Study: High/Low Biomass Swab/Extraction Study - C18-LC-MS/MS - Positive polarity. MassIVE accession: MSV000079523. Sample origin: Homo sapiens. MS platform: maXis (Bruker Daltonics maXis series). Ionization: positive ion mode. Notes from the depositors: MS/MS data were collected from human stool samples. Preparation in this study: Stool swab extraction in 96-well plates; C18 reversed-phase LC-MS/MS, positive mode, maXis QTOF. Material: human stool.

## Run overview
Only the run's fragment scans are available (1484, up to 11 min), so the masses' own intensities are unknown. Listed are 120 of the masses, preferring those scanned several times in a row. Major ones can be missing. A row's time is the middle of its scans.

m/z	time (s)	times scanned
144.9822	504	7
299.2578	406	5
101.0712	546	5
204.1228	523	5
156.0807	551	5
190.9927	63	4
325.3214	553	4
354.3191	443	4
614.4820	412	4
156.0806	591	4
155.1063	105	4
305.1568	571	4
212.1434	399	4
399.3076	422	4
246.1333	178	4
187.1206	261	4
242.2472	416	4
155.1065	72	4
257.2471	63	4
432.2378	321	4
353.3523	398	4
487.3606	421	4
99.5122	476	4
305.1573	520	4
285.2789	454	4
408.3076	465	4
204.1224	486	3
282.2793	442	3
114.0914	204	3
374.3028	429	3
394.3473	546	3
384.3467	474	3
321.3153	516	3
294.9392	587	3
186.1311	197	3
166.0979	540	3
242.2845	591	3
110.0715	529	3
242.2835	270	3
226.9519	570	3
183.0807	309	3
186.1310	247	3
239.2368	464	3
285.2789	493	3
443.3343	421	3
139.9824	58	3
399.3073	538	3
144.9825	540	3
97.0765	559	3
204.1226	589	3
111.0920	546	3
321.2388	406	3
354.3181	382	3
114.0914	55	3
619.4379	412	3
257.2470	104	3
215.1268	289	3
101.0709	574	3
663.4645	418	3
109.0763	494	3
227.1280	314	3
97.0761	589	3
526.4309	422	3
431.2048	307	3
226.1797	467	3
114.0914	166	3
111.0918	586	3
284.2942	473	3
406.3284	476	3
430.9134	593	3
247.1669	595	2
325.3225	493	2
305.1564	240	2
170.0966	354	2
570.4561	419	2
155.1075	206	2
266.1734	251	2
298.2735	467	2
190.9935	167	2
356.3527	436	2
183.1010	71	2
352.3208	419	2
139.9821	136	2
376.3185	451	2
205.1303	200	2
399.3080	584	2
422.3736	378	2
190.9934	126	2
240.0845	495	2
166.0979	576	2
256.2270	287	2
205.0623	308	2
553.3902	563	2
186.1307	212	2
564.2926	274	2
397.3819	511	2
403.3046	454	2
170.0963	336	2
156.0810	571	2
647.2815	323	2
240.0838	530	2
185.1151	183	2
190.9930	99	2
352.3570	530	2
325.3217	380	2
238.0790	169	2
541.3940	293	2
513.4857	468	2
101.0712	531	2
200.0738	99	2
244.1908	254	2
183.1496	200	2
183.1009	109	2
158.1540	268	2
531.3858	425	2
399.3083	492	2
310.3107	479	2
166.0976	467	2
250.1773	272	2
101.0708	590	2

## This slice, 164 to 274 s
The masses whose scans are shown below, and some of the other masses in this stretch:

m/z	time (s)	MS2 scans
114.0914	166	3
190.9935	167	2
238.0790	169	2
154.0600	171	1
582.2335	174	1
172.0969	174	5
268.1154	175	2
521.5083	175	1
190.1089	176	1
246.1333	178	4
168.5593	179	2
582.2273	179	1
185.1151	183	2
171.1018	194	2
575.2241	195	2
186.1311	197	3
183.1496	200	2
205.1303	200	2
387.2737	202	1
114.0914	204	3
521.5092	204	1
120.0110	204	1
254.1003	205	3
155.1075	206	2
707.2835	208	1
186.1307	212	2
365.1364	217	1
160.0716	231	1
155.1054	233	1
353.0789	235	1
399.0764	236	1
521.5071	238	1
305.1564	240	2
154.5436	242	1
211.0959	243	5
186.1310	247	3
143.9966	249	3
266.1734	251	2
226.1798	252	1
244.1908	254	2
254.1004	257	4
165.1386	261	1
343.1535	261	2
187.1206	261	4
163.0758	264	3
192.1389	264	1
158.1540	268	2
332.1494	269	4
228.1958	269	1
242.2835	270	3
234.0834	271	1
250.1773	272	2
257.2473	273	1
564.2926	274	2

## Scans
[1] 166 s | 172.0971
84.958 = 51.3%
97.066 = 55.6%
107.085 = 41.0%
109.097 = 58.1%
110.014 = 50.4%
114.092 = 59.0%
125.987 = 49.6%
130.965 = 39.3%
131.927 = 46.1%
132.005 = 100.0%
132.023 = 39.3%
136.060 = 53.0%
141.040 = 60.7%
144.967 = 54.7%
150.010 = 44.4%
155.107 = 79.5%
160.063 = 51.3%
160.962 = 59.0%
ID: Best ion formula, uncertain: C8H14NO3+. Some main peaks are unassigned, so the spectrum may be mixed.

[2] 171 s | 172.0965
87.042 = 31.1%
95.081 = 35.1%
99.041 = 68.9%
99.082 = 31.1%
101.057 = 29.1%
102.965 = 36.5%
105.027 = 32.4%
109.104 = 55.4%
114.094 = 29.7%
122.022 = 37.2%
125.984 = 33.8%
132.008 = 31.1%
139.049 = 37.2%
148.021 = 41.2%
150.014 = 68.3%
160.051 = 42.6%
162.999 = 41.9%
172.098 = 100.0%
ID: Best ion formula, uncertain: C8H14NO3+. A better scan would help confirm this. Some main peaks are unassigned, so the spectrum may be mixed.

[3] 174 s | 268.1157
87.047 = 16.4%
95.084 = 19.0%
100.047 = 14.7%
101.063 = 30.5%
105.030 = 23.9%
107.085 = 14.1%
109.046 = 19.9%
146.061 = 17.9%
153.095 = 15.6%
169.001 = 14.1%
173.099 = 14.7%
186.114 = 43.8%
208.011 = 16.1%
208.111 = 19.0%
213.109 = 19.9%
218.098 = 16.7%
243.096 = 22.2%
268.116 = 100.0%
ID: Best ion formula, uncertain: C11H19NNaO5+. This ion alone may not settle the call.

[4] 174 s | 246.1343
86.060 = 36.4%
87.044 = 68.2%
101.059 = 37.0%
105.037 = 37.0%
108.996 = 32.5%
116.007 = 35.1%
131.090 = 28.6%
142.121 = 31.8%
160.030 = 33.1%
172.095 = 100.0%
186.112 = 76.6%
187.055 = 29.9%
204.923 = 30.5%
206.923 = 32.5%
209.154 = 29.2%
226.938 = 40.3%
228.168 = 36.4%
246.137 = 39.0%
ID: Best ion formula, uncertain: C11H20NO5+. Some main peaks are unassigned, so the spectrum may be mixed.

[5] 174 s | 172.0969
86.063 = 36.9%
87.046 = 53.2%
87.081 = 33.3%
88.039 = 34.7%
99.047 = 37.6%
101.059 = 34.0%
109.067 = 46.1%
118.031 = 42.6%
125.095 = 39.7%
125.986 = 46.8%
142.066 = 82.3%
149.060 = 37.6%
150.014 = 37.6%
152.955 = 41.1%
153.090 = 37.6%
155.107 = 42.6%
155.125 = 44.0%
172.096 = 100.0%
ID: Best ion formula, uncertain: C8H14NO3+. Some main peaks are unassigned, so the spectrum may be mixed.

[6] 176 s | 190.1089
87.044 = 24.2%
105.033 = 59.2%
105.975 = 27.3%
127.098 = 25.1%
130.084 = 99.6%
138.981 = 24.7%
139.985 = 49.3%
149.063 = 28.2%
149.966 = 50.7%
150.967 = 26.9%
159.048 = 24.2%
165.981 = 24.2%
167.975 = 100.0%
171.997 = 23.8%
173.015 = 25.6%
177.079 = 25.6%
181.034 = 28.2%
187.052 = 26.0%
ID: Low-mass fragments fit 87.044 C4H7O2+. No formula scored well. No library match.

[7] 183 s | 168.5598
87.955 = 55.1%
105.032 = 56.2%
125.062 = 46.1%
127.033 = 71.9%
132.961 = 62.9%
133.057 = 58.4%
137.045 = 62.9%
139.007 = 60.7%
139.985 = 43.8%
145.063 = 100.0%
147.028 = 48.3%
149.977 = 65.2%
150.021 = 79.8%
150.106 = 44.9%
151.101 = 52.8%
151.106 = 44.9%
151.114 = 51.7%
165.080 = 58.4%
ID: No formula scored well. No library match.

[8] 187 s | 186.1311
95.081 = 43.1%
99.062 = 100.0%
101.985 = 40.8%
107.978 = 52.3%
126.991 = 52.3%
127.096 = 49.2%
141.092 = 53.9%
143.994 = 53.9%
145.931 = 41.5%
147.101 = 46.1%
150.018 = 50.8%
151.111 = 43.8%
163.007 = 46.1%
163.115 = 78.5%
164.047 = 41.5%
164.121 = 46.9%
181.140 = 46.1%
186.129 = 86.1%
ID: No formula scored well. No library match.

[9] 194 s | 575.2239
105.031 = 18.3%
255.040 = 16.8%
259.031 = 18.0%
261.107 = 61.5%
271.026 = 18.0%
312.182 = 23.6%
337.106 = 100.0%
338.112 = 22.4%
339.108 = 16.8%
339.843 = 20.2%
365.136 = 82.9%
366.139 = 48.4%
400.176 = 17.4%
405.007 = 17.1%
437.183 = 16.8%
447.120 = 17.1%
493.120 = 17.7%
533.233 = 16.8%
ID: Ranked ion formulas (unconfirmed): C28H35N2O11+, score 0.08. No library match.

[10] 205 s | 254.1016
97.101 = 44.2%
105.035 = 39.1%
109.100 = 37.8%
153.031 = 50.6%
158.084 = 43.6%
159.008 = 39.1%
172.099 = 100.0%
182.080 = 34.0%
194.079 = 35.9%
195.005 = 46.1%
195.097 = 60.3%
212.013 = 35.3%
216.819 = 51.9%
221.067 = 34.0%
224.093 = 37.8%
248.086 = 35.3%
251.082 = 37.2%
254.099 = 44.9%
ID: Best ion formula, uncertain: C10H17NNaO5+. A better scan would help confirm this. Some main peaks are unassigned, so the spectrum may be mixed.

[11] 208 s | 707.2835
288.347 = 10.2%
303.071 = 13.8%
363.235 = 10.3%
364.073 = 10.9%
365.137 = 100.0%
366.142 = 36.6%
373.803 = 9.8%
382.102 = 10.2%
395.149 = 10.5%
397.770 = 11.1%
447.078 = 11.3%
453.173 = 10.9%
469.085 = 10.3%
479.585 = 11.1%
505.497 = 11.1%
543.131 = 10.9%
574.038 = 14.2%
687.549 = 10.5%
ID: Tentatively Di(propylene glycol) dibenzoate, CC(COCC(C)OC(=O)c1ccccc1)OC(=O)c1ccccc1 or a related isomer (C20H22O5, [2M+Na]+). This ion alone may not settle the call. Confidence 0.62.

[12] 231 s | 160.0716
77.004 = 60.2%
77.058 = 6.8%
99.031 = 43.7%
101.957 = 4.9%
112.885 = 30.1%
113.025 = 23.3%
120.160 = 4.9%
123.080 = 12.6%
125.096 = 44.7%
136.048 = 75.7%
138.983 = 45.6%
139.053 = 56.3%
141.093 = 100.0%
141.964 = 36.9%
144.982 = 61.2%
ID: Low-mass fragments fit 113.025 C5H5O3+, 77.058 C3H9O2+. No formula scored well. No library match.

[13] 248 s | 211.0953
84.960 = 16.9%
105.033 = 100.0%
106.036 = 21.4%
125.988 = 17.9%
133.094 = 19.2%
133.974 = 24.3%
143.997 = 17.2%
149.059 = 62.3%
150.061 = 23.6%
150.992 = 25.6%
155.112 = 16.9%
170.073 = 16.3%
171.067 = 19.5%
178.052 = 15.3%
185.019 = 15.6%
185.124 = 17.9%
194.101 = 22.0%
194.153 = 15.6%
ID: Best ion formula, uncertain: C11H15O4+. A better scan would help confirm this. Some main peaks are unassigned, so the spectrum may be mixed.

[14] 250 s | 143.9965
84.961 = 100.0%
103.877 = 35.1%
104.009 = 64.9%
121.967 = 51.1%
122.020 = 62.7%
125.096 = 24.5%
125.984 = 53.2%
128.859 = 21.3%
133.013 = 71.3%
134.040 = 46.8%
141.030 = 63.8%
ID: Reads as inorganic or metal-containing ion. A better scan would help confirm this. Confidence 0.65.

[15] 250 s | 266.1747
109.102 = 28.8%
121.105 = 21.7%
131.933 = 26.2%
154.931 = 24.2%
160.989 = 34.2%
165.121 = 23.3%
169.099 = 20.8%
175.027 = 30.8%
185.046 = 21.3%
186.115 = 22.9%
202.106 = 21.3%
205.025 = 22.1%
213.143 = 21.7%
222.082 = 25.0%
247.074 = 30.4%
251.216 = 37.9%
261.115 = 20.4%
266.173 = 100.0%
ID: Best ion formula, uncertain: C13H25NNaO3+. This ion alone may not settle the call. Some main peaks are unassigned, so the spectrum may be mixed.

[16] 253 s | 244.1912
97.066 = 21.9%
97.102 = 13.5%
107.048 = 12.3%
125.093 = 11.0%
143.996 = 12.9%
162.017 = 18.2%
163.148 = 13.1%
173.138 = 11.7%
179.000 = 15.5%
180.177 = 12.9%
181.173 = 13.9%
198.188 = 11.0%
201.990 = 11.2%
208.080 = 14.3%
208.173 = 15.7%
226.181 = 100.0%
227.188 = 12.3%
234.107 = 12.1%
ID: Ion formula C13H26NO3+; adduct and structure open.

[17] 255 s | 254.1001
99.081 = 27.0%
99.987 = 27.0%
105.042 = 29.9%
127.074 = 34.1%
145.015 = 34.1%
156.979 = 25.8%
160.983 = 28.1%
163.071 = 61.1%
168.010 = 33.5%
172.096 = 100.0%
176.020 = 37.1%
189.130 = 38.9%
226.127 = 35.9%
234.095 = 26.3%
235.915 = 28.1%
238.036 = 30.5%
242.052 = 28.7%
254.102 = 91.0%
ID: Best ion formula, uncertain: C10H17NNaO5+. A better scan would help confirm this. Some main peaks are unassigned, so the spectrum may be mixed.

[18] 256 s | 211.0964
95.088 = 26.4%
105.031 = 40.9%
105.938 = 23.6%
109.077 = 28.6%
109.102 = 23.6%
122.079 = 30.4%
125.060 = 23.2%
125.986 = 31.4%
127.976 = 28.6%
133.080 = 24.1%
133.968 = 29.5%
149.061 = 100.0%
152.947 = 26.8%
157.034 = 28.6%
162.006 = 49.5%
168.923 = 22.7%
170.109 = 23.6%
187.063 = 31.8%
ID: Best ion formula, uncertain: C11H15O4+. A better scan would help confirm this. Some main peaks are unassigned, so the spectrum may be mixed.

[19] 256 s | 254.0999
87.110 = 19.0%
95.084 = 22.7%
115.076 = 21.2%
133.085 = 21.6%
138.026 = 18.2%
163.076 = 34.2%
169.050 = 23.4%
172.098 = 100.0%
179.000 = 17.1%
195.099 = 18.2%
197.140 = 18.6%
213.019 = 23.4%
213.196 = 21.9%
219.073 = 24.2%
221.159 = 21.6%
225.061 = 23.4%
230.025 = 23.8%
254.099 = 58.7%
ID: Best ion formula, uncertain: C10H17NNaO5+. A better scan would help confirm this.

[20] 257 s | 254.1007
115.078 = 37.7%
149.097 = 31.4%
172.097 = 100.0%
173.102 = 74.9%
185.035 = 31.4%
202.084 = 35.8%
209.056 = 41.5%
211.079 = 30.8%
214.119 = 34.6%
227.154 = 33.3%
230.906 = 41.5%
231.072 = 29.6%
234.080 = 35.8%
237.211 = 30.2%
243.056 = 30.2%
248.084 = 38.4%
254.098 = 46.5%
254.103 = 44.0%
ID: Best ion formula, uncertain: C10H17NNaO5+. A better scan would help confirm this. Some main peaks are unassigned, so the spectrum may be mixed.

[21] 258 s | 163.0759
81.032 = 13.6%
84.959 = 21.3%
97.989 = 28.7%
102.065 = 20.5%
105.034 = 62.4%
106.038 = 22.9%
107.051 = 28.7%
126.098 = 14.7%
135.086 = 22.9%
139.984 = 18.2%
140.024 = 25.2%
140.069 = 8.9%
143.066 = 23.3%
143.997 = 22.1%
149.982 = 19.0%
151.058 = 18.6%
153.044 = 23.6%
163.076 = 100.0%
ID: Best ion formula, uncertain: C10H11O2+. May be an in-source fragment. Some main peaks are unassigned, so the spectrum may be mixed.

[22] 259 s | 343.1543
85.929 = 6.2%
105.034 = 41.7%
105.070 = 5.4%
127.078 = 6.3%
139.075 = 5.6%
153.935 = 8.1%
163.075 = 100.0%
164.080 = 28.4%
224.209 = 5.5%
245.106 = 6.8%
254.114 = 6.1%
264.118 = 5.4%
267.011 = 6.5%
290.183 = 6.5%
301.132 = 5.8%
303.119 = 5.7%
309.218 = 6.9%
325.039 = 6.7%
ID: Tentatively Di(propylene glycol) dibenzoate, CC(COCC(C)OC(=O)c1ccccc1)OC(=O)c1ccccc1 (C20H22O5, [M+H]+). Confidence 0.54. Class: Benzene and substituted derivatives.
Assigned peaks: 163.075 C10H11O2+; 139.075 C8H11O2+; 105.070 C8H9+; 105.034 C7H5O+
Chance of each structure for C20H22O5 [M+H]+: Di(propylene glycol) dibenzoate, CC(COCC(C)OC(=O)c1ccccc1)OC(=O)c1ccccc1 (0.54); 2-(2-benzoyloxypropoxy)propyl benzoate, CC(COC(=O)c1ccccc1)OCC(C)OC(=O)c1ccccc1 (0.07); 3-(3-benzoyloxypropoxy)propyl benzoate, O=C(OCCCOCCCOC(=O)c1ccccc1)c1ccccc1 (0.06); not listed (0.33)

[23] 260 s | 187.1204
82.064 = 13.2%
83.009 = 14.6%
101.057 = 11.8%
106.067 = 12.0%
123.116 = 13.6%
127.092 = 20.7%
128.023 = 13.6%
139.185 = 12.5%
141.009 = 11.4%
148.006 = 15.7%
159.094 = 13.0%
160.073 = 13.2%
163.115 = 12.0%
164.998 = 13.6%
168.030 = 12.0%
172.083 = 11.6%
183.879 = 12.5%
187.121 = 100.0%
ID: Best ion formula, uncertain: C10H16N2Na+. This ion alone may not settle the call. Some main peaks are unassigned, so the spectrum may be mixed.

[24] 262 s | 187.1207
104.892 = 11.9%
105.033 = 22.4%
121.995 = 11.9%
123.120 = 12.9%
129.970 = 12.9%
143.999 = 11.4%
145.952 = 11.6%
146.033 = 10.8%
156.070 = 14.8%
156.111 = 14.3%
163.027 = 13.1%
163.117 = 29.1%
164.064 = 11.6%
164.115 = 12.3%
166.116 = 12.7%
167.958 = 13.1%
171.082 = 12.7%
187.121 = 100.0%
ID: Best ion formula, uncertain: C10H16N2Na+. This ion alone may not settle the call. Some main peaks are unassigned, so the spectrum may be mixed.

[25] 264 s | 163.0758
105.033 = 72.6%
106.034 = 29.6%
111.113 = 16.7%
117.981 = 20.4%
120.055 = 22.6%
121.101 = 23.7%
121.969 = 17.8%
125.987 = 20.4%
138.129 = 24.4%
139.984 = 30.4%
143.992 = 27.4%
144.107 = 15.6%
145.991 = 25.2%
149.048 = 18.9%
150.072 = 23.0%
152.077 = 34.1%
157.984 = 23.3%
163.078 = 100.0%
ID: No formula scored well. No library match.

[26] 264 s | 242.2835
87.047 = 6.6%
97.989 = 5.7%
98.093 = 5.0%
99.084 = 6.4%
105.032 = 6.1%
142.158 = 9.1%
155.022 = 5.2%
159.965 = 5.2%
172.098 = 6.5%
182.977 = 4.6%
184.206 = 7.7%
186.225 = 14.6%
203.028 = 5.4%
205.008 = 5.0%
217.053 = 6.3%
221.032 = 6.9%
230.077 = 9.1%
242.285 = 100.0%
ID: Best ion formula, uncertain: C16H36N+. A better scan would help confirm this.

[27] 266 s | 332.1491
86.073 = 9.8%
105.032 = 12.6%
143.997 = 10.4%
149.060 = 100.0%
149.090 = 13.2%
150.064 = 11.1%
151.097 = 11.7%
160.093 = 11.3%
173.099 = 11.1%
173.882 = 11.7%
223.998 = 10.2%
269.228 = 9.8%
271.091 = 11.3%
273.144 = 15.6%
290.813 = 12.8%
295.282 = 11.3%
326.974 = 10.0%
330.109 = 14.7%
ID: Best ion formula, uncertain: C18H22NO5+. A better scan would help confirm this.

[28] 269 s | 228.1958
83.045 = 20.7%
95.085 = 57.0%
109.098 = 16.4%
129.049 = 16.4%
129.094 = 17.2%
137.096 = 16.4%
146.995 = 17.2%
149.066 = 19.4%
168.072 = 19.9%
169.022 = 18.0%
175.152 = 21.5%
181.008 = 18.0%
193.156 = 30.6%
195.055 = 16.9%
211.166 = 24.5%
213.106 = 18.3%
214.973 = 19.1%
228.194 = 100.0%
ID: Best ion formula, uncertain: C13H26NO2+. Some main peaks are unassigned, so the spectrum may be mixed.

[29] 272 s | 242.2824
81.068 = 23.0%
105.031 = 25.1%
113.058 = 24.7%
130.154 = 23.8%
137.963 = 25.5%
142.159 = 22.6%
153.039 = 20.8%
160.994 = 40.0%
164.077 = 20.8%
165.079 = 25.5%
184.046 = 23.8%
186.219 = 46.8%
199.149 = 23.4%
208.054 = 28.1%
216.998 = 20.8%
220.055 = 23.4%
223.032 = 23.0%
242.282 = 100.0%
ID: Best ion formula, uncertain: C16H36N+. A better scan would help confirm this. Some main peaks are unassigned, so the spectrum may be mixed.

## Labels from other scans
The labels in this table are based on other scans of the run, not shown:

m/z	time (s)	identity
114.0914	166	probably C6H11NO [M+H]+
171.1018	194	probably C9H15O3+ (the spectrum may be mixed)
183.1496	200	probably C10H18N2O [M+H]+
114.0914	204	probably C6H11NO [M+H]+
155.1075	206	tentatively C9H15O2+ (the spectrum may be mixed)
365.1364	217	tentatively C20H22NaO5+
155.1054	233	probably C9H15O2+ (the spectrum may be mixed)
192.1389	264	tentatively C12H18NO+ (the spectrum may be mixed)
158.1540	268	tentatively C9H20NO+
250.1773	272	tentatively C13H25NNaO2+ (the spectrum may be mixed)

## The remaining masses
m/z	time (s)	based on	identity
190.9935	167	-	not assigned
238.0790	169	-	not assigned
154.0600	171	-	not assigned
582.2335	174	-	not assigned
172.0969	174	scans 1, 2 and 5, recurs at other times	tentatively C8H14NO3+ (the spectrum may be mixed) (perhaps background, or a peak's tail)
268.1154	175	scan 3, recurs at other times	tentatively C11H19NNaO5+ (perhaps background, or a peak's tail)
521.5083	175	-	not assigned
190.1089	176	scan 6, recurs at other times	not assigned (perhaps background, or a peak's tail)
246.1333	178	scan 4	tentatively C11H20NO5+ (the spectrum may be mixed)
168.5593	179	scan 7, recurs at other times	not assigned (perhaps background, or a peak's tail)
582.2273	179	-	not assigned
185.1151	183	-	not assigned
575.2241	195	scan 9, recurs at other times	not assigned (perhaps background, or a peak's tail)
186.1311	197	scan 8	not assigned
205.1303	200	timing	probably [M+Na]+ of the molecule that gives 183.1496 (C10H18N2O)
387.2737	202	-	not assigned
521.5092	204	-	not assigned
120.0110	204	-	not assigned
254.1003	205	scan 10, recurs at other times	tentatively C10H17NNaO5+ (the spectrum may be mixed) (perhaps background, or a peak's tail)
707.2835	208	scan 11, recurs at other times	tentatively Di(propylene glycol) dibenzoate or an isomer, C20H22O5 [2M+Na]+, usually a lab contaminant (perhaps background, or a peak's tail)
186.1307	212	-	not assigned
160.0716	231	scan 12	not assigned
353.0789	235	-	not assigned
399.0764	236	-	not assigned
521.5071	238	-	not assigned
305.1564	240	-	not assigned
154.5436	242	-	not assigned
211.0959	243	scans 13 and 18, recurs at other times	tentatively C11H15O4+ (the spectrum may be mixed) (perhaps background, or a peak's tail)
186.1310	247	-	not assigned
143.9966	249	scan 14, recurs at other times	probably an inorganic or metal-containing ion (perhaps background, or a peak's tail)
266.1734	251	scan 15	tentatively C13H25NNaO3+ (the spectrum may be mixed)
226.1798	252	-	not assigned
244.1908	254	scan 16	probably C13H26NO3+
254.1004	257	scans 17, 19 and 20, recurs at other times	tentatively C10H17NNaO5+ (the spectrum may be mixed) (perhaps background, or a peak's tail)
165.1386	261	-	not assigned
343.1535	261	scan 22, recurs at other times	tentatively Di(propylene glycol) dibenzoate, C20H22O5 [M+H]+, usually a lab contaminant (perhaps background, or a peak's tail)
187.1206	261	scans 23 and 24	tentatively C10H16N2Na+ (the spectrum may be mixed)
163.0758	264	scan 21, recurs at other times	tentatively C10H11O2+ (the spectrum may be mixed) (perhaps background, or a peak's tail)
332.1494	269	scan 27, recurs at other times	tentatively C18H22NO5+ (perhaps background, or a peak's tail)
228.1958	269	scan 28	tentatively C13H26NO2+ (the spectrum may be mixed)
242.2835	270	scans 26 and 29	tentatively C16H36N+
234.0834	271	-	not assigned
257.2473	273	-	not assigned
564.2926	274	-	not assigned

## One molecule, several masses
- At 200 s, 2 masses probably come from one molecule, C10H18N2O: 183.1496 [M+H]+ and 205.1303 [M+Na]+.